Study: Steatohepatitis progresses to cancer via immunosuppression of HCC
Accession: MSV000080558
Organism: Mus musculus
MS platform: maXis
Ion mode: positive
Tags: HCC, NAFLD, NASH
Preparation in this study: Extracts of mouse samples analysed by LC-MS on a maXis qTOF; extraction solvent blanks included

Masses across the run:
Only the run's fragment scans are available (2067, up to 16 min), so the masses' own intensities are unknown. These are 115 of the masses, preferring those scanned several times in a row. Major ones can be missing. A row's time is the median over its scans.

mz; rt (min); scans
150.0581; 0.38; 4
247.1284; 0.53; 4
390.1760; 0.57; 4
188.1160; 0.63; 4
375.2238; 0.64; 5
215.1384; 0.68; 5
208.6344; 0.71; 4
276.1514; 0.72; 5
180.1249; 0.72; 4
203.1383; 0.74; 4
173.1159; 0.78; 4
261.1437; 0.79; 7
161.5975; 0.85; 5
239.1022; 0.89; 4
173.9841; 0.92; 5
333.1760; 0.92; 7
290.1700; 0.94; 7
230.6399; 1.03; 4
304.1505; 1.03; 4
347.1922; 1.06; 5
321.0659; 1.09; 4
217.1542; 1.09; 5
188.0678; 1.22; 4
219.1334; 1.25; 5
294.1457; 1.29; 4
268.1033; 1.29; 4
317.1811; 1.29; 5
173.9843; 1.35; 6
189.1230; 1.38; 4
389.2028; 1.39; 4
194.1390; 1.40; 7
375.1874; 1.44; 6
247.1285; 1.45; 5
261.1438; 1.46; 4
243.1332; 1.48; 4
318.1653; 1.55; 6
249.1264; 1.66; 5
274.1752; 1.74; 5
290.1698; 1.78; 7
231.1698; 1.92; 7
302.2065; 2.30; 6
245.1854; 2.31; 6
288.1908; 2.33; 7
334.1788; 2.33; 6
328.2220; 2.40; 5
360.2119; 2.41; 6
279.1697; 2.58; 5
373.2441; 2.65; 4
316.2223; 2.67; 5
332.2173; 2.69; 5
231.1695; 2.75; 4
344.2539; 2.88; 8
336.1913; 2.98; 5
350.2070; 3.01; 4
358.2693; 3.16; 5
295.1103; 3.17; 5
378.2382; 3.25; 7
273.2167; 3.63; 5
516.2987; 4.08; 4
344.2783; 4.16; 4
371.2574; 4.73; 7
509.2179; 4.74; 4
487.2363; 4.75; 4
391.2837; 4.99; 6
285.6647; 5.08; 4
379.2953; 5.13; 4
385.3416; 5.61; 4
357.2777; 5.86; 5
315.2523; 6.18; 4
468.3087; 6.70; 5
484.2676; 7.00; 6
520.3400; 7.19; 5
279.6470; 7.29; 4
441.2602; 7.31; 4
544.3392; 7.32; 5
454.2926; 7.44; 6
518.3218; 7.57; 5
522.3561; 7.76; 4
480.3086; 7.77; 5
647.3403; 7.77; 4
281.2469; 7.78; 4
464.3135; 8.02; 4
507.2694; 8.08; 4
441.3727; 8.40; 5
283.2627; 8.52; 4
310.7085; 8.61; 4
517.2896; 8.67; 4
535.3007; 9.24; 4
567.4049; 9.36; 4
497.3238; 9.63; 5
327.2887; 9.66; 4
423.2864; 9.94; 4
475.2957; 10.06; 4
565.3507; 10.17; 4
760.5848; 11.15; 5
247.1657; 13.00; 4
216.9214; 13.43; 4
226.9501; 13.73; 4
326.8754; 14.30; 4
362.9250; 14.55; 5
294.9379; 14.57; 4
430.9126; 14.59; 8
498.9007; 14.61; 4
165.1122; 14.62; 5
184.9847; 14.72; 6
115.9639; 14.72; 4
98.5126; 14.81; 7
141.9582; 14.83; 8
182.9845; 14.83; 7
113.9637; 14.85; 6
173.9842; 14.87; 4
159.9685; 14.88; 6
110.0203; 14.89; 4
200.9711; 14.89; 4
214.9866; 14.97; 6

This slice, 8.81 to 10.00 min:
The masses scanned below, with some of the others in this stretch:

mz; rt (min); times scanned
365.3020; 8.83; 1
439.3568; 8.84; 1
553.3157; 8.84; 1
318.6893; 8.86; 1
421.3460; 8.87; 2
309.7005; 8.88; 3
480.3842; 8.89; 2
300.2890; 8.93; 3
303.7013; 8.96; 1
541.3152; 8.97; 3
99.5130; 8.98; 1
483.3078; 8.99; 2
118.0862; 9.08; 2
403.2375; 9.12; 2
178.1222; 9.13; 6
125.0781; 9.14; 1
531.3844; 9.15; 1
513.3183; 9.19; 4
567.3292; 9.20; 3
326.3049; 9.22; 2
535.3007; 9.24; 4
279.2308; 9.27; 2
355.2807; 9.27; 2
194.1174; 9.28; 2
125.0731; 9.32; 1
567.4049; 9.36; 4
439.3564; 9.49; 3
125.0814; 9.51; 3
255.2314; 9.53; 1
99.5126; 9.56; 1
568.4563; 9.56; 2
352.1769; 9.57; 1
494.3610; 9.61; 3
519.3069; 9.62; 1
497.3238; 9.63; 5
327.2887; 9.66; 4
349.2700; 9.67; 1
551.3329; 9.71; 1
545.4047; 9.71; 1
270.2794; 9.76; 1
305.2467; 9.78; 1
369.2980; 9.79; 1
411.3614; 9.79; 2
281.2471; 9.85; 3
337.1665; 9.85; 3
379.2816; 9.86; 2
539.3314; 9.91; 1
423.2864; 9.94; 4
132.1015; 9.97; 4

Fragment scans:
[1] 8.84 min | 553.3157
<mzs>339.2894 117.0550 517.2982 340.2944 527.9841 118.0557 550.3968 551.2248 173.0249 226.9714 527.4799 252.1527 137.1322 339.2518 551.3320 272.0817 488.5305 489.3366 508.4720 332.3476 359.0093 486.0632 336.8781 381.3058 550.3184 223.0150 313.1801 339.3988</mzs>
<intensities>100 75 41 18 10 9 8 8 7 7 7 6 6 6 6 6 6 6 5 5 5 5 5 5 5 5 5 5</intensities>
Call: Ion formula probably C26H50O10P+.
Peak formulas, by exact mass:
- 117.0550 = C5H9O3+
- 137.1322 = C10H17+
- 223.0150 = C10H8O4P+
- 339.2518 = C20H35O4+
- 339.2894 = C21H39O3+

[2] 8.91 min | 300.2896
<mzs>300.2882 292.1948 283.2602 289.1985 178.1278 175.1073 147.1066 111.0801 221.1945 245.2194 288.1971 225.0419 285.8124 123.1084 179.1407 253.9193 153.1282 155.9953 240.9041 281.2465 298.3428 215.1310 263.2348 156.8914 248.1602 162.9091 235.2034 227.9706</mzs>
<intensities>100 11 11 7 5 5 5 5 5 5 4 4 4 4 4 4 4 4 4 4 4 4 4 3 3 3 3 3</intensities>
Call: Ion formula probably C18H38NO2+.

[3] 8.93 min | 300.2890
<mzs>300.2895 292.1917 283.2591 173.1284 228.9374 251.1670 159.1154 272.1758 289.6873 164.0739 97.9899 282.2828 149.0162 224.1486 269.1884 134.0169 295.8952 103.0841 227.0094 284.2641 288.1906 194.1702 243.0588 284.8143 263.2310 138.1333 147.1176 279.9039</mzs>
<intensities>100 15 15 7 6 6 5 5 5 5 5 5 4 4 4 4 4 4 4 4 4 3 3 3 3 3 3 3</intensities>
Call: Ion formula C18H38NO2+; adduct and structure open.

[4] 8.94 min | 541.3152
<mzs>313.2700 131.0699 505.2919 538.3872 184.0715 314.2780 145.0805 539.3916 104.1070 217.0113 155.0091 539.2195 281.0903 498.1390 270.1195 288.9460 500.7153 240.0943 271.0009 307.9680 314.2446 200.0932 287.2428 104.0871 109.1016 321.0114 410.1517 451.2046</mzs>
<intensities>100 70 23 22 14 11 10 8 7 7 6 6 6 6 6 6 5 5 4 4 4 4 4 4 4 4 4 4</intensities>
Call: Ion formula probably C25H50O10P+. A better scan would help confirm this.

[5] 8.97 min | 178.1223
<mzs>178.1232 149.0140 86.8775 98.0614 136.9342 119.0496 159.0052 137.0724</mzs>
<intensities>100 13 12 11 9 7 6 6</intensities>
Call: Ion formula probably C11H16NO+.

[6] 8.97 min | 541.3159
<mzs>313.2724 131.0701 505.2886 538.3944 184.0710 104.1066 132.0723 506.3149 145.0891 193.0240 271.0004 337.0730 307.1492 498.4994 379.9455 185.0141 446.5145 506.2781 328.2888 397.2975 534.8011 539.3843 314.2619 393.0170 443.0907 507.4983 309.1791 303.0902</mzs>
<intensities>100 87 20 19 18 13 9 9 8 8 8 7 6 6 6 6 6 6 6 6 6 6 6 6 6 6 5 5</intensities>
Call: Ion formula probably C25H50O10P+. A better scan would help confirm this.
Peak formulas, by exact mass:
- 131.0701 = C6H11O3+
- 313.2724 = C19H37O3+
- 505.2886 = C25H46O8P+ loss of 2 H2O

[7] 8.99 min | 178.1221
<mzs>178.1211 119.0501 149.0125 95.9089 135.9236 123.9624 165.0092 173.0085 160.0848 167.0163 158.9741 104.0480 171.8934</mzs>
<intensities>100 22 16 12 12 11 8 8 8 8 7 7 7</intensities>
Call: Ion formula C11H16NO+; adduct and structure open. A better scan would help confirm this.

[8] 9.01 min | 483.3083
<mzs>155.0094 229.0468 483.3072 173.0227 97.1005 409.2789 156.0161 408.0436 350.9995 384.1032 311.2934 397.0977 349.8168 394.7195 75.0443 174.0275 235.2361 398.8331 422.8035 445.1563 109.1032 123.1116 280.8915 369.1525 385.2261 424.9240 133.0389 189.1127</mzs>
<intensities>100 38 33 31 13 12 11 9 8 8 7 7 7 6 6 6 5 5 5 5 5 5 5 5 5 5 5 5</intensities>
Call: By mass alone: 97.1005 C7H13+, 75.0443 C3H7O2+. Ranked ion formulas (unconfirmed): C23H48O8P+, score 0.29.

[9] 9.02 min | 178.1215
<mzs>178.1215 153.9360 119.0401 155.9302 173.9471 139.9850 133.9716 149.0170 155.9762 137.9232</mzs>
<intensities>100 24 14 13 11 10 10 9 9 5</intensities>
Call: Ion formula probably C11H16NO+. A better scan would help confirm this.

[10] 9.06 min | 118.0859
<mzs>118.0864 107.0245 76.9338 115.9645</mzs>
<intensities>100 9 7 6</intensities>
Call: Ion formula C5H12NO2+; adduct and structure open.

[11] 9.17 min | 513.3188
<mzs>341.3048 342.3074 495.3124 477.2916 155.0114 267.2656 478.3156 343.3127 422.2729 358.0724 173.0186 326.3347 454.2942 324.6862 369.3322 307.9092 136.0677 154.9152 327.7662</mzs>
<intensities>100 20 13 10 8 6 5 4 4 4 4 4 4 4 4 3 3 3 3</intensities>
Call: Tentatively the lipid LPG 18:0 (C24H49O9P, [M+H]+). A better scan would help confirm this.
Peak formulas, by exact mass:
- 341.3048 = C21H41O3+

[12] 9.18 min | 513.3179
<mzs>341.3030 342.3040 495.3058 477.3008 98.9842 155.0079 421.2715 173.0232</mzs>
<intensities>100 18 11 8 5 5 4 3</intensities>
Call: Probably LPG 18:0, C24H49O9P, as [M+H]+.
Peak formulas, by exact mass:
- 98.9842 = H4O4P+
- 341.3030 = C21H41O3+
- 421.2715 = C21H42O6P+ loss of C3H8O3
- 495.3058 = C24H48O8P+ loss of H2O

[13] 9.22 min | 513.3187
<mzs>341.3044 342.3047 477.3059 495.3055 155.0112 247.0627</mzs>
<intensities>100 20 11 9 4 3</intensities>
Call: Probably LPG 18:0, C24H49O9P, as [M+H]+.
Peak formulas, by exact mass:
- 341.3044 = C21H41O3+
- 495.3055 = C24H48O8P+ loss of H2O

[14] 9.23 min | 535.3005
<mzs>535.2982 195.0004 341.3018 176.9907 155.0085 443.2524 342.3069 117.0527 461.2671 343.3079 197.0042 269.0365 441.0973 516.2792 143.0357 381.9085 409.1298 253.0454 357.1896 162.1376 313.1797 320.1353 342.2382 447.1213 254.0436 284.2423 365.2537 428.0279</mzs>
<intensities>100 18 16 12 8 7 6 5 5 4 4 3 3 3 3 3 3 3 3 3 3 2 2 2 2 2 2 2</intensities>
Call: Comes out with scan 12, and the two masses fit one molecule, C24H49O9P, as [M+H]+ there and [M+Na]+ here. The ion is then C24H49NaO9P+.

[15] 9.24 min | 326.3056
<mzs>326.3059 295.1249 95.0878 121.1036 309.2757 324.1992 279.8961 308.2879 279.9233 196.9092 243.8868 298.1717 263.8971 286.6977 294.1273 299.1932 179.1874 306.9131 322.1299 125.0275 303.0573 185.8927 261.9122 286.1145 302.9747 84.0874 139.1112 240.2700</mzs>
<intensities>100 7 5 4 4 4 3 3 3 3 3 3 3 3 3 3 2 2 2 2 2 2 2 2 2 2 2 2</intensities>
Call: Ion formula probably C20H40NO2+.

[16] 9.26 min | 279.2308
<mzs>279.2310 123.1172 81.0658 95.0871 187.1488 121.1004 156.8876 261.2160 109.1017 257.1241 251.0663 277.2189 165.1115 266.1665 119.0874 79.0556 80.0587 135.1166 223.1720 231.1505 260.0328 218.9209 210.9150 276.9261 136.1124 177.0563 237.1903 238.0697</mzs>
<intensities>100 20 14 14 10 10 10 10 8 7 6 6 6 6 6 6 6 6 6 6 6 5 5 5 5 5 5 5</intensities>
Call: Ion formula C18H31O2+; adduct and structure open.

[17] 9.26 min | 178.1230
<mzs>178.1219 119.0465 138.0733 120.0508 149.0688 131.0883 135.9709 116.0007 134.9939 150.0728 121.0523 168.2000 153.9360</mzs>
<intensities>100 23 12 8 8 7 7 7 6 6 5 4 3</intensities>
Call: Ion formula C11H16NO+; adduct and structure open. A better scan would help confirm this.

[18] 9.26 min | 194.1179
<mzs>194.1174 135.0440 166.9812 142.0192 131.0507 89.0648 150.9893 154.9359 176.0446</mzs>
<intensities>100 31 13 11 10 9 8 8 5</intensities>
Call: Ion formula C11H16NO2+; adduct and structure open. A better scan would help confirm this.

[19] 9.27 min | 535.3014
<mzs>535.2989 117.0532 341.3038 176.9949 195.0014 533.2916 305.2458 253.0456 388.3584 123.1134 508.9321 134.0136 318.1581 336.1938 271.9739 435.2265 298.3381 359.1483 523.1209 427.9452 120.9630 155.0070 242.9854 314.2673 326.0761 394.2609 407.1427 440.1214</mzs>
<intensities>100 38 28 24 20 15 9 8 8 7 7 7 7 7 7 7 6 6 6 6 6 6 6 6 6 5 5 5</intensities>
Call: Comes out with scan 12, and together they fit one molecule, C24H49O9P, as [M+H]+ there and [M+Na]+ here. So this ion is probably C24H49NaO9P+.

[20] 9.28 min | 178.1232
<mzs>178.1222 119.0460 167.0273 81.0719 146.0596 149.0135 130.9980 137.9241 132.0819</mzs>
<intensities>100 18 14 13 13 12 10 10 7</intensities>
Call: Ion formula C11H16NO+; adduct and structure open. A better scan would help confirm this.

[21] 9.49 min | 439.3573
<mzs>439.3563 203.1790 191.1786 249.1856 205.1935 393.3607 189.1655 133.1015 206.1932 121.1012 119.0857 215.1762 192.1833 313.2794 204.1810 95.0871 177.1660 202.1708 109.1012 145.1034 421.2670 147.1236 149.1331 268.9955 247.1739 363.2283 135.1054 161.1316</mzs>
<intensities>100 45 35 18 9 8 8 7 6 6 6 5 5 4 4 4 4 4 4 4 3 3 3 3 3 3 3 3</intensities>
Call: Ion formula C30H47O2+; adduct and structure open. Likely class: Prenol lipids.
Peak formulas, by exact mass:
- 109.1012 = C8H13+
- 119.0857 = C9H11+
- 121.1012 = C9H13+
- 133.1015 = C10H13+
- 149.1331 = C11H17+
- 161.1316 = C12H17+
- 191.1786 = C14H23+
- 203.1790 = C15H23+
- 205.1935 = C15H25+
- 249.1856 = C16H25O2+
- 439.3563 = C30H47O2+ precursor
Ranked candidates for C30H48O3 [M+H-H2O]+:
- Maprounic acid b805169k075, CC1CCC2(C)CCC3(C)C(=CCC4C5(C)CCC(O)C(C)(C)C5CCC43C)C2C1C(=O)O, p=0.06
- Dulcioic acid, CC1C(C(=O)O)CCC2(C)CCC3(C)C(=CCC4C5(C)CCC(O)C(C)(C)C5CCC43C)C12, p=0.04
- Ursolic acid (Malol), CC1CC(C(=O)O)C2CCC3(C)C(=CCC4C5(C)CCC(O)C(C)(C)C5CCC43C)C2C1C, p=0.04
- something else, p=0.86

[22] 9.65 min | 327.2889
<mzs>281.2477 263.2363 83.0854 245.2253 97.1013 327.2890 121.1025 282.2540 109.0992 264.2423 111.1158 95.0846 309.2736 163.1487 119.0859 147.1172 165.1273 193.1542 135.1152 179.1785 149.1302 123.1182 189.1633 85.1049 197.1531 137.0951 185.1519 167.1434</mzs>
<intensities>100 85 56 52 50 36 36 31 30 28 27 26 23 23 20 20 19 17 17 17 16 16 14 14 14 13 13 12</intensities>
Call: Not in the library, but it fragments like FA 18:2 ethyl ester offset by +18.0106 = +H2O. (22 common, 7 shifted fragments) Ion formula C20H39O3+. The link is tentative.
Peak formulas, by exact mass:
- 83.0854 = C6H11+
- 95.0846 = C7H11+
- 97.1013 = C7H13+
- 111.1158 = C8H15+
- 119.0859 = C9H11+
- 137.0951 = C9H13O+
- 147.1172 = C11H15+
- 163.1487 = C12H19+
- 165.1273 = C11H17O+
- 167.1434 = C11H19O+
- 179.1785 = C13H23+
- 197.1531 = C12H21O2+
- 245.2253 = C18H29+
- 263.2363 = C18H31O+
- 281.2477 = C18H33O2+ loss of C2H6O
- 327.2890 = C20H39O3+ precursor

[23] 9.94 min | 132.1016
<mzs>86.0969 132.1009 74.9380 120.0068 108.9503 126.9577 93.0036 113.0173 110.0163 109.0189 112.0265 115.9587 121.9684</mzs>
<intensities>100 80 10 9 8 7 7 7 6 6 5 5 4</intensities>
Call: Ion C6H14NO2+, likely [M+H]+ of C6H13NO2; structure open. Likely class: Carboxylic acids and derivatives.
Peak formulas, by exact mass:
- 86.0969 = C5H12N+ loss of CH2O2
- 132.1009 = C6H14NO2+ precursor
Ranked candidates for C6H13NO2 [M+H]+:
- Isoleucine, CCC(C)C(N)C(=O)O, p=0.05
- Leucine, CC(C)CC(N)C(=O)O, p=0.05
- something else, p=0.90

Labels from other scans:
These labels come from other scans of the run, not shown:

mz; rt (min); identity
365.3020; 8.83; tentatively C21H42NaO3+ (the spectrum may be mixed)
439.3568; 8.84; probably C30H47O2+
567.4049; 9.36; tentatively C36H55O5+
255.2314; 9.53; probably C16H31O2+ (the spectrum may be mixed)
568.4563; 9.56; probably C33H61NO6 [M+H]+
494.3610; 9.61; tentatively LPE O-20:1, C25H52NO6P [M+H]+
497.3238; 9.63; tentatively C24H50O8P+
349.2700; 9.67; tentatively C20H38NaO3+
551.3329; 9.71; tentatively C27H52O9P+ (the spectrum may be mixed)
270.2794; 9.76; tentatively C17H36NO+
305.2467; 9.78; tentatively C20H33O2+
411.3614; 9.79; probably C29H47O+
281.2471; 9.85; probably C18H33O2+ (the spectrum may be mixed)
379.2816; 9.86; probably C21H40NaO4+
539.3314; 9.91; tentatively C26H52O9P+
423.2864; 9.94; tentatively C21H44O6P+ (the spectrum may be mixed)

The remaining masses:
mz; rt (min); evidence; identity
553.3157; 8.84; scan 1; tentatively C26H50O10P+
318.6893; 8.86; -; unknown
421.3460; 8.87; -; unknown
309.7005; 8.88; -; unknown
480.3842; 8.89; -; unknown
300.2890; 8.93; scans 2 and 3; tentatively C18H38NO2+
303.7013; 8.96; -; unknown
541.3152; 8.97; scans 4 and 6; tentatively C25H50O10P+
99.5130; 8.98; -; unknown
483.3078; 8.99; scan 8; unknown
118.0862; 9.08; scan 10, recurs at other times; probably C5H12NO2+ (perhaps background, or a peak's tail)
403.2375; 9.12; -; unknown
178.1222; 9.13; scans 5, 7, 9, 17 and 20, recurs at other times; tentatively C11H16NO+ (perhaps background, or a peak's tail)
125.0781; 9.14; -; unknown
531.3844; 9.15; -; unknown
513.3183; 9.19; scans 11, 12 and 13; likely LPG 18:0, C24H49O9P [M+H]+
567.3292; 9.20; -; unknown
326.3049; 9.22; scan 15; tentatively C20H40NO2+
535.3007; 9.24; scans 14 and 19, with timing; probably [M+Na]+ of the molecule that gives 513.3183 (likely LPG 18:0)
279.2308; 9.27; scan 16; probably C18H31O2+
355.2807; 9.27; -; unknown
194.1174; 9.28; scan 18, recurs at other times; probably C11H16NO2+ (perhaps background, or a peak's tail)
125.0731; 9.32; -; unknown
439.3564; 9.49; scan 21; C30H47O2+
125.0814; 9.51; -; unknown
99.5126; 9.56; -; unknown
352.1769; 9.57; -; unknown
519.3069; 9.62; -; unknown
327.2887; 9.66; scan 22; C20H39O3+
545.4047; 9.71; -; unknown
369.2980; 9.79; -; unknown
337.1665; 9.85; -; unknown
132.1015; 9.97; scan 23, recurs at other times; probably C6H13NO2 [M+H]+ (perhaps background, or a peak's tail)

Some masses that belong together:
- At 9.19 min, 2 masses probably come from one molecule, likely LPG 18:0 (C24H49O9P): 513.3183 [M+H]+ and 535.3007 [M+Na]+.